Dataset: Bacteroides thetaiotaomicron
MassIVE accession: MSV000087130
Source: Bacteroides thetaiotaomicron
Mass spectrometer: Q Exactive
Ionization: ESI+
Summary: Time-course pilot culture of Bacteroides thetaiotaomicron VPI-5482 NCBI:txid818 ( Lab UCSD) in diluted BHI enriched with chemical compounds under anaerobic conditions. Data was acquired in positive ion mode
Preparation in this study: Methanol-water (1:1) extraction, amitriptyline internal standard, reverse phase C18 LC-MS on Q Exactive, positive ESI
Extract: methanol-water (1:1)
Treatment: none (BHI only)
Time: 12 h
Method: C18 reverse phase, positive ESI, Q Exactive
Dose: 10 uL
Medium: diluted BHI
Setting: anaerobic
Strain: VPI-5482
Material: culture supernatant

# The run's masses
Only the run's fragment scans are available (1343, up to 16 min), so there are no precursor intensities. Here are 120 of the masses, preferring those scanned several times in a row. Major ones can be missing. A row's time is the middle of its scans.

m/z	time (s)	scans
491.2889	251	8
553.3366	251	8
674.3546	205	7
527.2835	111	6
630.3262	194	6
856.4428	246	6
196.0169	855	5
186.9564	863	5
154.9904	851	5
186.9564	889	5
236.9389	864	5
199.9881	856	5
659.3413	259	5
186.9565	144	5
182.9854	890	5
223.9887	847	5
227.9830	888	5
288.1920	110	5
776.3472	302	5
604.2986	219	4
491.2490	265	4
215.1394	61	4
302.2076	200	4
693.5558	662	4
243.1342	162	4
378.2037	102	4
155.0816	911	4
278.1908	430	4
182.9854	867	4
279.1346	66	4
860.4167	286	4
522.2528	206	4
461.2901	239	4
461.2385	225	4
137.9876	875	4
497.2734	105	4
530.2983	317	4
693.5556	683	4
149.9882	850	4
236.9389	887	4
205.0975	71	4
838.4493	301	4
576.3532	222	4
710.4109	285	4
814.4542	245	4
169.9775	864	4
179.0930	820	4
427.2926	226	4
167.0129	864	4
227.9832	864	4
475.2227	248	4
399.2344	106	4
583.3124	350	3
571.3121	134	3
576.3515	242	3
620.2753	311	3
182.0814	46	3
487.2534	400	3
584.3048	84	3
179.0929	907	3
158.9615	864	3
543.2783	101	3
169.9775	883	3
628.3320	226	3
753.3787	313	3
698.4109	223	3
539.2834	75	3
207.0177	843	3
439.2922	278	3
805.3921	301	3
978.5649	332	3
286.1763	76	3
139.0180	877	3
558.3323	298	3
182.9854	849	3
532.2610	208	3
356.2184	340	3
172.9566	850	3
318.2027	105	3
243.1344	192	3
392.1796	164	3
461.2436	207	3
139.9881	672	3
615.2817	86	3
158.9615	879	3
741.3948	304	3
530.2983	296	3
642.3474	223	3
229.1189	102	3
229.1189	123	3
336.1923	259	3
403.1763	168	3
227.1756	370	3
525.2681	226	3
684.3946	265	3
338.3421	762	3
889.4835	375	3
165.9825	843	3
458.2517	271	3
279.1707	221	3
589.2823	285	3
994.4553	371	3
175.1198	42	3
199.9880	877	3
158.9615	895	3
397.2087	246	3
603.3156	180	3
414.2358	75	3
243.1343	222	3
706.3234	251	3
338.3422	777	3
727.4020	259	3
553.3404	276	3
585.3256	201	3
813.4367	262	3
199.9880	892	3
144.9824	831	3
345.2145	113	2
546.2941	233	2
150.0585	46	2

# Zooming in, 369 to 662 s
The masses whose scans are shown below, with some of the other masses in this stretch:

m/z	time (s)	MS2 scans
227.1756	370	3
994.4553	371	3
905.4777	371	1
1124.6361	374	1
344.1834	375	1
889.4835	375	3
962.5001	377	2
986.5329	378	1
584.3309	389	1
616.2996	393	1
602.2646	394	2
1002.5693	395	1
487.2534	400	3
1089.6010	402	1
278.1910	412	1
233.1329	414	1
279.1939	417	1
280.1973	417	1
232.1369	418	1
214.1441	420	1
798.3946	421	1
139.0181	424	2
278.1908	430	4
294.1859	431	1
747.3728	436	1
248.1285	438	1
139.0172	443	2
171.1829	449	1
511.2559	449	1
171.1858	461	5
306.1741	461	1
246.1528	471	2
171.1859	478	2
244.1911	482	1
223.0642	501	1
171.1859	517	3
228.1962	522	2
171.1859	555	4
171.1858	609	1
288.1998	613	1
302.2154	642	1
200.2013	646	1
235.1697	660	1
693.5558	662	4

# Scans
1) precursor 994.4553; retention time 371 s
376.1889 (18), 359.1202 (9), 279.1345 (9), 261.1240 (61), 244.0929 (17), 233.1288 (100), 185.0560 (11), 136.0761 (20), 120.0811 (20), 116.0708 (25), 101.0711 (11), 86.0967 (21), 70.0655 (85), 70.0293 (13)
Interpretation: By mass alone: 136.0761 C8H10NO+, 120.0811 C8H10N+, 116.0708 C5H10NO2+, 101.0711 C4H9N2O+, 86.0967 C5H12N+, 70.0655 C4H8N+, 70.0293 C3H4NO+.

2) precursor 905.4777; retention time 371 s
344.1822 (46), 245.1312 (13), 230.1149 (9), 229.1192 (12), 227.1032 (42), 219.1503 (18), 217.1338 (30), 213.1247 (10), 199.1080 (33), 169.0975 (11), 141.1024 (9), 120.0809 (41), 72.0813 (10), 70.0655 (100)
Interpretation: [M+H]+ of C46H64N8O11; probably CC(NC(=O)C(NC(=O)C(N)Cc1ccccc1)C(C)C)C(=O)N1CCCC1C(=O)NC(Cc1ccccc1)C(=O)N1CCCC1C(=O)NC(CCC(=O)O)C(=O)NC(C(=O)O)C(C)C or a near isomer.
Peaks:
70.0655: C4H8N+
72.0813: C4H10N+
120.0809: C8H10N+
141.1024: C7H13N2O+
169.0975: C8H13N2O2+
199.1080: C9H15N2O3+
217.1338: C13H17N2O+
219.1503: C13H19N2O+
227.1032: C10H15N2O4+
230.1149: C10H12N7+

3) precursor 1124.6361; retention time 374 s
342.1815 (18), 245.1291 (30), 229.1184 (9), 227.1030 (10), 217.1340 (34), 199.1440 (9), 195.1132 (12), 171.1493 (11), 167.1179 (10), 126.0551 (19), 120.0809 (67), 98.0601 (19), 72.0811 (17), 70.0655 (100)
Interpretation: By mass alone: 171.1493 C9H19N2O+, 167.1179 C9H15N2O+, 126.0551 C6H8NO2+, 120.0809 C8H10N+, 98.0601 C5H8NO+, 72.0811 C4H10N+, 70.0655 C4H8N+.

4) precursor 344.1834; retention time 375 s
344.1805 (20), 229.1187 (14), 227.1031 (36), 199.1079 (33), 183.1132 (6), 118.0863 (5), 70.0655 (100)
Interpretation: Tentatively Pro-Glu-Val, CC(C)C(NC(=O)C(CCC(=O)O)NC(=O)C1CCCN1)C(=O)O or a related isomer (C15H25N3O6, [M+H]+).
Peaks:
70.0655: C4H8N+
118.0863: C5H12NO2+
183.1132: C9H15N2O2+
199.1079: C9H15N2O3+
227.1031: C10H15N2O4+
229.1187: C10H17N2O4+
344.1805: C15H26N3O6+ precursor

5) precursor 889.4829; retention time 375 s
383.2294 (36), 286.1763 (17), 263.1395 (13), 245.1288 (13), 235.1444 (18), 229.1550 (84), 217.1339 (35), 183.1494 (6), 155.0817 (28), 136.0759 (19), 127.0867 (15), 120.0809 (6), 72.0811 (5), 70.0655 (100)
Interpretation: Tentatively CCC(C)C(NC(=O)C1CCCN1C(=O)CNC(=O)C1CCCN1C(=O)C(Cc1ccccc1)NC(=O)C1CCCN1C(=O)C(Cc1ccc(O)cc1)NC(=O)C(N)C(C)C)C(=O)O or a related isomer (C46H64N8O10, [M+H]+).
Peaks:
70.0655: C4H8N+
72.0811: C4H10N+
120.0809: C8H10N+
127.0867: C6H11N2O+
136.0759: C8H10NO+
155.0817: C7H11N2O2+
183.1494: C10H19N2O+
217.1339: C13H17N2O+
229.1550: C11H21N2O3+
235.1444: C13H19N2O2+
245.1288: C14H17N2O2+
263.1395: C14H19N2O3+
286.1763: C13H24N3O4+
Structure candidates for C46H64N8O10 [M+H]+, most likely first:
CCC(C)C(NC(=O)C1CCCN1C(=O)CNC(=O)C1CCCN1C(=O)C(Cc1ccccc1)NC(=O)C1CCCN1C(=O)C(Cc1ccc(O)cc1)NC(=O)C(N)C(C)C)C(=O)O: 23%
CCC(C)C(NC(=O)C1CCCN1C(=O)CNC(=O)C1CCCN1C(=O)C(Cc1ccccc1)NC(=O)C1CCCN1C(=O)C(NC(=O)C(N)Cc1ccc(O)cc1)C(C)C)C(=O)O (in silico): 3%
not listed: 74%

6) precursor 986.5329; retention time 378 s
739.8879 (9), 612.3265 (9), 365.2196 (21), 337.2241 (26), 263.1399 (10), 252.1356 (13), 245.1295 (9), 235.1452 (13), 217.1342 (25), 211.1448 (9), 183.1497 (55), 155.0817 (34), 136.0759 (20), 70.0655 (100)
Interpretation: Tentatively CCC(C)C(NC(=O)C1CCCN1C(=O)CNC(=O)C1CCCN1C(=O)C(Cc1ccccc1)NC(=O)C1CCCN1C(=O)C(Cc1ccc(O)cc1)NC(=O)C(N)C(C)C)C(=O)N1CCCC1C(=O)O or a related isomer (C51H71N9O11, [M+H]+).
Peaks:
70.0655: C4H8N+
136.0759: C8H10NO+
155.0817: C7H11N2O2+
183.1497: C10H19N2O+
211.1448: C11H19N2O2+
217.1342: C13H17N2O+
235.1452: C13H19N2O2+
245.1295: C14H17N2O2+
263.1399: C14H19N2O3+
337.2241: C17H29N4O3+
Structure candidates for C51H71N9O11 [M+H]+, most likely first:
CCC(C)C(NC(=O)C1CCCN1C(=O)CNC(=O)C1CCCN1C(=O)C(Cc1ccccc1)NC(=O)C1CCCN1C(=O)C(Cc1ccc(O)cc1)NC(=O)C(N)C(C)C)C(=O)N1CCCC1C(=O)O: 35%
not listed: 65%

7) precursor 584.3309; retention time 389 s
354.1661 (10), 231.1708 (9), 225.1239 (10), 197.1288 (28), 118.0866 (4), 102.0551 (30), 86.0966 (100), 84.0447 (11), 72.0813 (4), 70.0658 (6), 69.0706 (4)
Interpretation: Likely formula C27H45N5O9 ([M+H]+, ion C27H46N5O9+).
Peaks:
69.0706: C5H9+
70.0658: C4H8N+
72.0813: C4H10N+
84.0447: C4H6NO+
86.0966: C5H12N+
102.0551: C4H8NO2+
118.0866: C5H12NO2+
197.1288: C10H17N2O2+
225.1239: C11H17N2O3+
231.1708: C11H23N2O3+
354.1661: C16H24N3O6+
Structure candidates for C27H45N5O9 [M+H]+, most likely first:
CCC(C)C(NC(=O)C1CCC(=O)N1)C(=O)NC(CCC(=O)O)C(=O)NC(C(=O)NC(C(=O)O)C(C)C)C(C)CC (in silico): 15%
not listed: 85%

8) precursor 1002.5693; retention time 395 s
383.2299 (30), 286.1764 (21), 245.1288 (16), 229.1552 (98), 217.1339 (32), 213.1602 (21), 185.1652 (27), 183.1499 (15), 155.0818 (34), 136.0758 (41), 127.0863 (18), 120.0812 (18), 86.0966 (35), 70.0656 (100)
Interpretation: Best ion formula, uncertain: C52H76N9O11+.
Peaks:
70.0656: C4H8N+
86.0966: C5H12N+
120.0812: C8H10N+
127.0863: C6H11N2O+
136.0758: C8H10NO+
155.0818: C7H11N2O2+
183.1499: C10H19N2O+
185.1652: C10H21N2O+
213.1602: C11H21N2O2+
217.1339: C13H17N2O+
229.1552: C11H21N2O3+
245.1288: C14H17N2O2+
286.1764: C13H24N3O4+

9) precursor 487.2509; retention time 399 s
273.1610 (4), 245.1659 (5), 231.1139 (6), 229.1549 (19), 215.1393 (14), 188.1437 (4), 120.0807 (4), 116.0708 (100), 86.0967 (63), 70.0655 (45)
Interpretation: By mass alone: 116.0708 C5H10NO2+, 86.0967 C5H12N+, 70.0655 C4H8N+.

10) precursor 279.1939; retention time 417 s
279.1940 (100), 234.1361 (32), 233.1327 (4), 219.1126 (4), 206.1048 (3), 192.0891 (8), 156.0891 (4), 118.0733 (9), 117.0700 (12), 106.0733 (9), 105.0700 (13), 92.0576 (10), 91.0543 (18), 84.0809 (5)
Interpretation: Best ion formula, uncertain: C20H24N+. What was isolated is the M+1 isotope of that ion.

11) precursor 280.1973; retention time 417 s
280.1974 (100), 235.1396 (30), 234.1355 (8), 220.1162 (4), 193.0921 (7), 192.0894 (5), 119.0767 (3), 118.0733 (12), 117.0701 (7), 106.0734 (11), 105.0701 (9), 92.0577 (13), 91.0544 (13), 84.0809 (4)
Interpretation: Losses from the precursor: C2H7N to 235.1396.

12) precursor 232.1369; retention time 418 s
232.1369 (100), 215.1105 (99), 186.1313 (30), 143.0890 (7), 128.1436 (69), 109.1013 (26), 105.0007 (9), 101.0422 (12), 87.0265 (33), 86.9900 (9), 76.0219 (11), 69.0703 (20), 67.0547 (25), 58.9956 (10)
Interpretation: [M+H]+ of C11H21NO2S, probably 2-heptyl-1,3-thiazolidine-4-carboxylic acid, CCCCCCCC1NC(C(=O)O)CS1.
Peaks:
58.9956: C2H3S+
67.0547: C5H7+
69.0703: C5H9+
76.0219: C2H6NS+
86.9900: C3H3OS+
87.0265: C4H7S+
101.0422: C5H9S+
105.0007: C3H5O2S+
109.1013: C8H13+
128.1436: C8H18N+
143.0890: C8H15S+ (loss of C3H7NO2)
186.1313: C10H20NS+ (loss of CH2O2)
215.1105: C11H19O2S+ (loss of NH3)
232.1369: C11H22NO2S+ precursor
Structure candidates for C11H21NO2S [M+H]+, most likely first:
2-heptyl-1,3-thiazolidine-4-carboxylic acid, CCCCCCCC1NC(C(=O)O)CS1: 71%
2-heptan-3-yl-1,3-thiazolidine-4-carboxylic acid, CCCCC(CC)C1NC(C(=O)O)CS1: 3%
not listed: 26%

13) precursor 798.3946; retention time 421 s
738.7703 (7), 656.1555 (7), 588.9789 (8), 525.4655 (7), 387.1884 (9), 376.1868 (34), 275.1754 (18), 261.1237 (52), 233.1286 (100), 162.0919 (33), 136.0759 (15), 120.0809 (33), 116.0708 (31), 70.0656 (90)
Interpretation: Best ion formula, uncertain: C40H56N5O12+.
Peaks:
70.0656: C4H8N+
116.0708: C5H10NO2+
120.0809: C8H10N+
136.0759: C8H10NO+
162.0919: C10H12NO+
233.1286: C13H17N2O2+
261.1237: C14H17N2O3+
275.1754: C16H23N2O2+
376.1868: C19H26N3O5+
387.1884: C16H27N4O7+

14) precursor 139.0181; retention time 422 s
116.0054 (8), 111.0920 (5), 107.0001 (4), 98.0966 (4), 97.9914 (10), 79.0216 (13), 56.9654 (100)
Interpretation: Probably not a sample metabolite as such: calcium adduct ion, CaC4H7N2O+.

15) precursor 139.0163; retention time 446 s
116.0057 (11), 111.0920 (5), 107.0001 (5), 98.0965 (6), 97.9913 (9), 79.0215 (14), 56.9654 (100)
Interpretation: Not annotated.

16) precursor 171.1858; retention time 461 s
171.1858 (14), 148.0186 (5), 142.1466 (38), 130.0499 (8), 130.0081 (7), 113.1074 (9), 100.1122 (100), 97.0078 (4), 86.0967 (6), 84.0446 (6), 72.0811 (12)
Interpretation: Likely formula C10H22N2 ([M+H]+, ion C10H23N2+).
Peaks:
72.0811: C4H10N+ (loss of C6H13N)
86.0967: C5H12N+ (loss of C5H11N)
100.1122: C6H14N+ (loss of C4H9N)
113.1074: C6H13N2+ (loss of C4H10)
171.1858: C10H23N2+ precursor

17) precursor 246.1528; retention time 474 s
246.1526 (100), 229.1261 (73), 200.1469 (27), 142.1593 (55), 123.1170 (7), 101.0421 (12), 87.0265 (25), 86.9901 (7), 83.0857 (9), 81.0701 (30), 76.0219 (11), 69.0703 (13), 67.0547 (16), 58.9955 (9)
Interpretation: [M+H]+ of C12H23NO2S, probably 2-octyl-1,3-thiazolidine-4-carboxylic acid, CCCCCCCCC1NC(C(=O)O)CS1.
Peaks:
58.9955: C2H3S+
67.0547: C5H7+
69.0703: C5H9+
76.0219: C2H6NS+
81.0701: C6H9+
83.0857: C6H11+
86.9901: C3H3OS+
87.0265: C4H7S+
101.0421: C5H9S+
123.1170: C9H15+
142.1593: C9H20N+
200.1469: C11H22NS+ (loss of CH2O2)
229.1261: C12H21O2S+ (loss of NH3)
246.1526: C12H24NO2S+ precursor
Structure candidates for C12H23NO2S [M+H]+, most likely first:
2-octyl-1,3-thiazolidine-4-carboxylic acid, CCCCCCCCC1NC(C(=O)O)CS1: 70%
not listed: 30%

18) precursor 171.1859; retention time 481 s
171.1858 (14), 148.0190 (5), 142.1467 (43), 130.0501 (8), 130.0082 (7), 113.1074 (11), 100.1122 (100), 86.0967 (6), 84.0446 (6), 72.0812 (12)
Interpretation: Likely formula C10H22N2 ([M+H]+, ion C10H23N2+).
Peaks:
72.0812: C4H10N+ (loss of C6H13N)
86.0967: C5H12N+ (loss of C5H11N)
100.1122: C6H14N+ (loss of C4H9N)
113.1074: C6H13N2+ (loss of C4H10)
171.1858: C10H23N2+ precursor
Structure candidates for C10H22N2 [M+H]+, most likely first:
N,N,N',N'-tetraethylethene-1,2-diamine, CCN(C=CN(CC)CC)CC: 17%
not listed: 83%

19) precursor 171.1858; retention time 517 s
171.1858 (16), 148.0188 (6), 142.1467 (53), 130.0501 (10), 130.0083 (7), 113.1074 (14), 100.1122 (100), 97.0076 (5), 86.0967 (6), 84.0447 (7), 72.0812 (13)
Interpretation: Likely formula C10H22N2 ([M+H]+, ion C10H23N2+).
Peaks:
72.0812: C4H10N+ (loss of C6H13N)
86.0967: C5H12N+ (loss of C5H11N)
100.1122: C6H14N+ (loss of C4H9N)
113.1074: C6H13N2+ (loss of C4H10)
171.1858: C10H23N2+ precursor
Structure candidates for C10H22N2 [M+H]+, most likely first:
N,N,N',N'-tetraethylethene-1,2-diamine, CCN(C=CN(CC)CC)CC: 17%
not listed: 83%

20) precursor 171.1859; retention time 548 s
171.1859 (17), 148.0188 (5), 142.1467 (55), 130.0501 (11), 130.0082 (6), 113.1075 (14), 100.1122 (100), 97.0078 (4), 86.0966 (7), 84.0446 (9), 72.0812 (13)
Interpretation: Likely formula C10H22N2 ([M+H]+, ion C10H23N2+).
Peaks:
72.0812: C4H10N+ (loss of C6H13N)
86.0966: C5H12N+ (loss of C5H11N)
100.1122: C6H14N+ (loss of C4H9N)
113.1075: C6H13N2+ (loss of C4H10)
171.1859: C10H23N2+ precursor
Structure candidates for C10H22N2 [M+H]+, most likely first:
N,N,N',N'-tetraethylethene-1,2-diamine, CCN(C=CN(CC)CC)CC: 17%
not listed: 83%

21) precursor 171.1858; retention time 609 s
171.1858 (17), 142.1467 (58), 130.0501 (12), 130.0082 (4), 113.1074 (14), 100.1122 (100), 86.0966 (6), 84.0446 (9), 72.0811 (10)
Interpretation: Likely formula C10H22N2 ([M+H]+, ion C10H23N2+).
Peaks:
72.0811: C4H10N+ (loss of C6H13N)
86.0966: C5H12N+ (loss of C5H11N)
100.1122: C6H14N+ (loss of C4H9N)
113.1074: C6H13N2+ (loss of C4H10)
171.1858: C10H23N2+ precursor
Structure candidates for C10H22N2 [M+H]+, most likely first:
N,N,N',N'-tetraethylethene-1,2-diamine, CCN(C=CN(CC)CC)CC: 17%
not listed: 83%

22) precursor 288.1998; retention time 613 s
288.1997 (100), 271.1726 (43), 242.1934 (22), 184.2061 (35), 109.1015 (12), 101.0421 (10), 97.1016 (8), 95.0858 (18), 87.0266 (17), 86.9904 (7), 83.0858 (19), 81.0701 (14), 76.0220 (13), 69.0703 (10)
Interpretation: Tentatively 2-undecyl-1,3-thiazolidine-4-carboxylic Acid, CCCCCCCCCCCC1NC(C(=O)O)CS1 or a related isomer (C15H29NO2S, [M+H]+).
Peaks:
69.0703: C5H9+
76.0220: C2H6NS+
81.0701: C6H9+
83.0858: C6H11+
86.9904: C3H3OS+
87.0266: C4H7S+
95.0858: C7H11+
97.1016: C7H13+
101.0421: C5H9S+
109.1015: C8H13+
184.2061: C12H26N+
242.1934: C14H28NS+ (loss of CH2O2)
271.1726: C15H27O2S+ (loss of NH3)
288.1997: C15H30NO2S+ precursor

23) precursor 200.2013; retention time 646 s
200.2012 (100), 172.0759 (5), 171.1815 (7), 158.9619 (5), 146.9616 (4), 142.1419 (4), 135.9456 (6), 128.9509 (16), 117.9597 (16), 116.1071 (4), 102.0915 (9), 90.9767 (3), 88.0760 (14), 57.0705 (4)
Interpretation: Composition C12H26NO+; not identified further.

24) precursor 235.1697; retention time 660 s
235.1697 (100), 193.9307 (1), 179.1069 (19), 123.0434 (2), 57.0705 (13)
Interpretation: [M+H]+ of C15H22O2, probably 3,5-Ditert-butyl-4-hydroxybenzaldehyde, CC(C)(C)c1cc(C=O)cc(C(C)(C)C)c1O.
Peaks:
57.0705: C4H9+
123.0434: C7H7O2+
179.1069: C11H15O2+ (loss of C4H8)
235.1697: C15H23O2+ precursor
Structure candidates for C15H22O2 [M+H]+, most likely first:
3,5-Ditert-butyl-4-hydroxybenzaldehyde, CC(C)(C)c1cc(C=O)cc(C(C)(C)C)c1O: 88%
3,5-Di-tert-butylsalicylaldehyde, CC(C)(C)c1cc(C=O)c(O)c(C(C)(C)C)c1: 6%
not listed: 6%

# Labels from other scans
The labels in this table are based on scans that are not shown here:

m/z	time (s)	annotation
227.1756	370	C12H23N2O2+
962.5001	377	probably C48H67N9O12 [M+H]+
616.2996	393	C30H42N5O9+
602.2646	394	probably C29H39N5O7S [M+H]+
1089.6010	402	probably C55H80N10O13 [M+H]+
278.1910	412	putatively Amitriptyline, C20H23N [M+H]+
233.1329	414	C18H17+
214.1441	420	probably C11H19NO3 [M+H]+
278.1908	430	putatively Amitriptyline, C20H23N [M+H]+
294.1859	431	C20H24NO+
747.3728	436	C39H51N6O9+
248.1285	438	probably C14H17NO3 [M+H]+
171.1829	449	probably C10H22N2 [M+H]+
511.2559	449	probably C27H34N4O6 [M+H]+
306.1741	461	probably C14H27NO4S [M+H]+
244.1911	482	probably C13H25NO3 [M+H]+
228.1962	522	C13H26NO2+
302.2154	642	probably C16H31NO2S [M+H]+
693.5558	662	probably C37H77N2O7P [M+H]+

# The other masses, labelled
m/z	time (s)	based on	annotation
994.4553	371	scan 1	unknown
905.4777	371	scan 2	likely CC(NC(=O)C(NC(=O)C(N)Cc1ccccc1)C(C)C)C(=O)N1CCCC1C(=O)NC(Cc1ccccc1)C(=O)N1CCCC1C(=O)NC(CCC(=O)O)C(=O)NC(C(=O)O)C(C)C or an isomer, C46H64N8O11 [M+H]+
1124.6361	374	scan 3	unknown
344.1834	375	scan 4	tentatively Pro-Glu-Val or an isomer, C15H25N3O6 [M+H]+
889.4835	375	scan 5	tentatively CCC(C)C(NC(=O)C1CCCN1C(=O)CNC(=O)C1CCCN1C(=O)C(Cc1ccccc1)NC(=O)C1CCCN1C(=O)C(Cc1ccc(O)cc1)NC(=O)C(N)C(C)C)C(=O)O or an isomer, C46H64N8O10 [M+H]+
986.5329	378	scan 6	tentatively CCC(C)C(NC(=O)C1CCCN1C(=O)CNC(=O)C1CCCN1C(=O)C(Cc1ccccc1)NC(=O)C1CCCN1C(=O)C(Cc1ccc(O)cc1)NC(=O)C(N)C(C)C)C(=O)N1CCCC1C(=O)O or an isomer, C51H71N9O11 [M+H]+
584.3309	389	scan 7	probably C27H45N5O9 [M+H]+
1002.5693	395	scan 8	tentatively C52H76N9O11+
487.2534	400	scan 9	unknown
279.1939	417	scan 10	perhaps an isotope peak of C20H24N+
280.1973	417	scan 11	unknown
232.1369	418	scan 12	likely 2-heptyl-1,3-thiazolidine-4-carboxylic acid, C11H21NO2S [M+H]+
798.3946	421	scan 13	tentatively C40H56N5O12+
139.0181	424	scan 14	probably a calcium adduct ion
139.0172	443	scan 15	unknown
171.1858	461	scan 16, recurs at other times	probably C10H22N2 [M+H]+ (perhaps background, or a peak's tail)
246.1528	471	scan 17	likely 2-octyl-1,3-thiazolidine-4-carboxylic acid, C12H23NO2S [M+H]+
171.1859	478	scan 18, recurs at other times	probably C10H22N2 [M+H]+ (perhaps background, or a peak's tail)
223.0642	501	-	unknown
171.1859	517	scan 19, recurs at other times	probably C10H22N2 [M+H]+ (perhaps background, or a peak's tail)
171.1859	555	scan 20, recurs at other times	probably C10H22N2 [M+H]+ (perhaps background, or a peak's tail)
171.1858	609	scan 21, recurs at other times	probably C10H22N2 [M+H]+ (perhaps background, or a peak's tail)
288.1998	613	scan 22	tentatively 2-undecyl-1,3-thiazolidine-4-carboxylic Acid or an isomer, C15H29NO2S [M+H]+
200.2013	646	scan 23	probably C12H26NO+
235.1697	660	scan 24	likely 3,5-Ditert-butyl-4-hydroxybenzaldehyde, C15H22O2 [M+H]+, usually a lab contaminant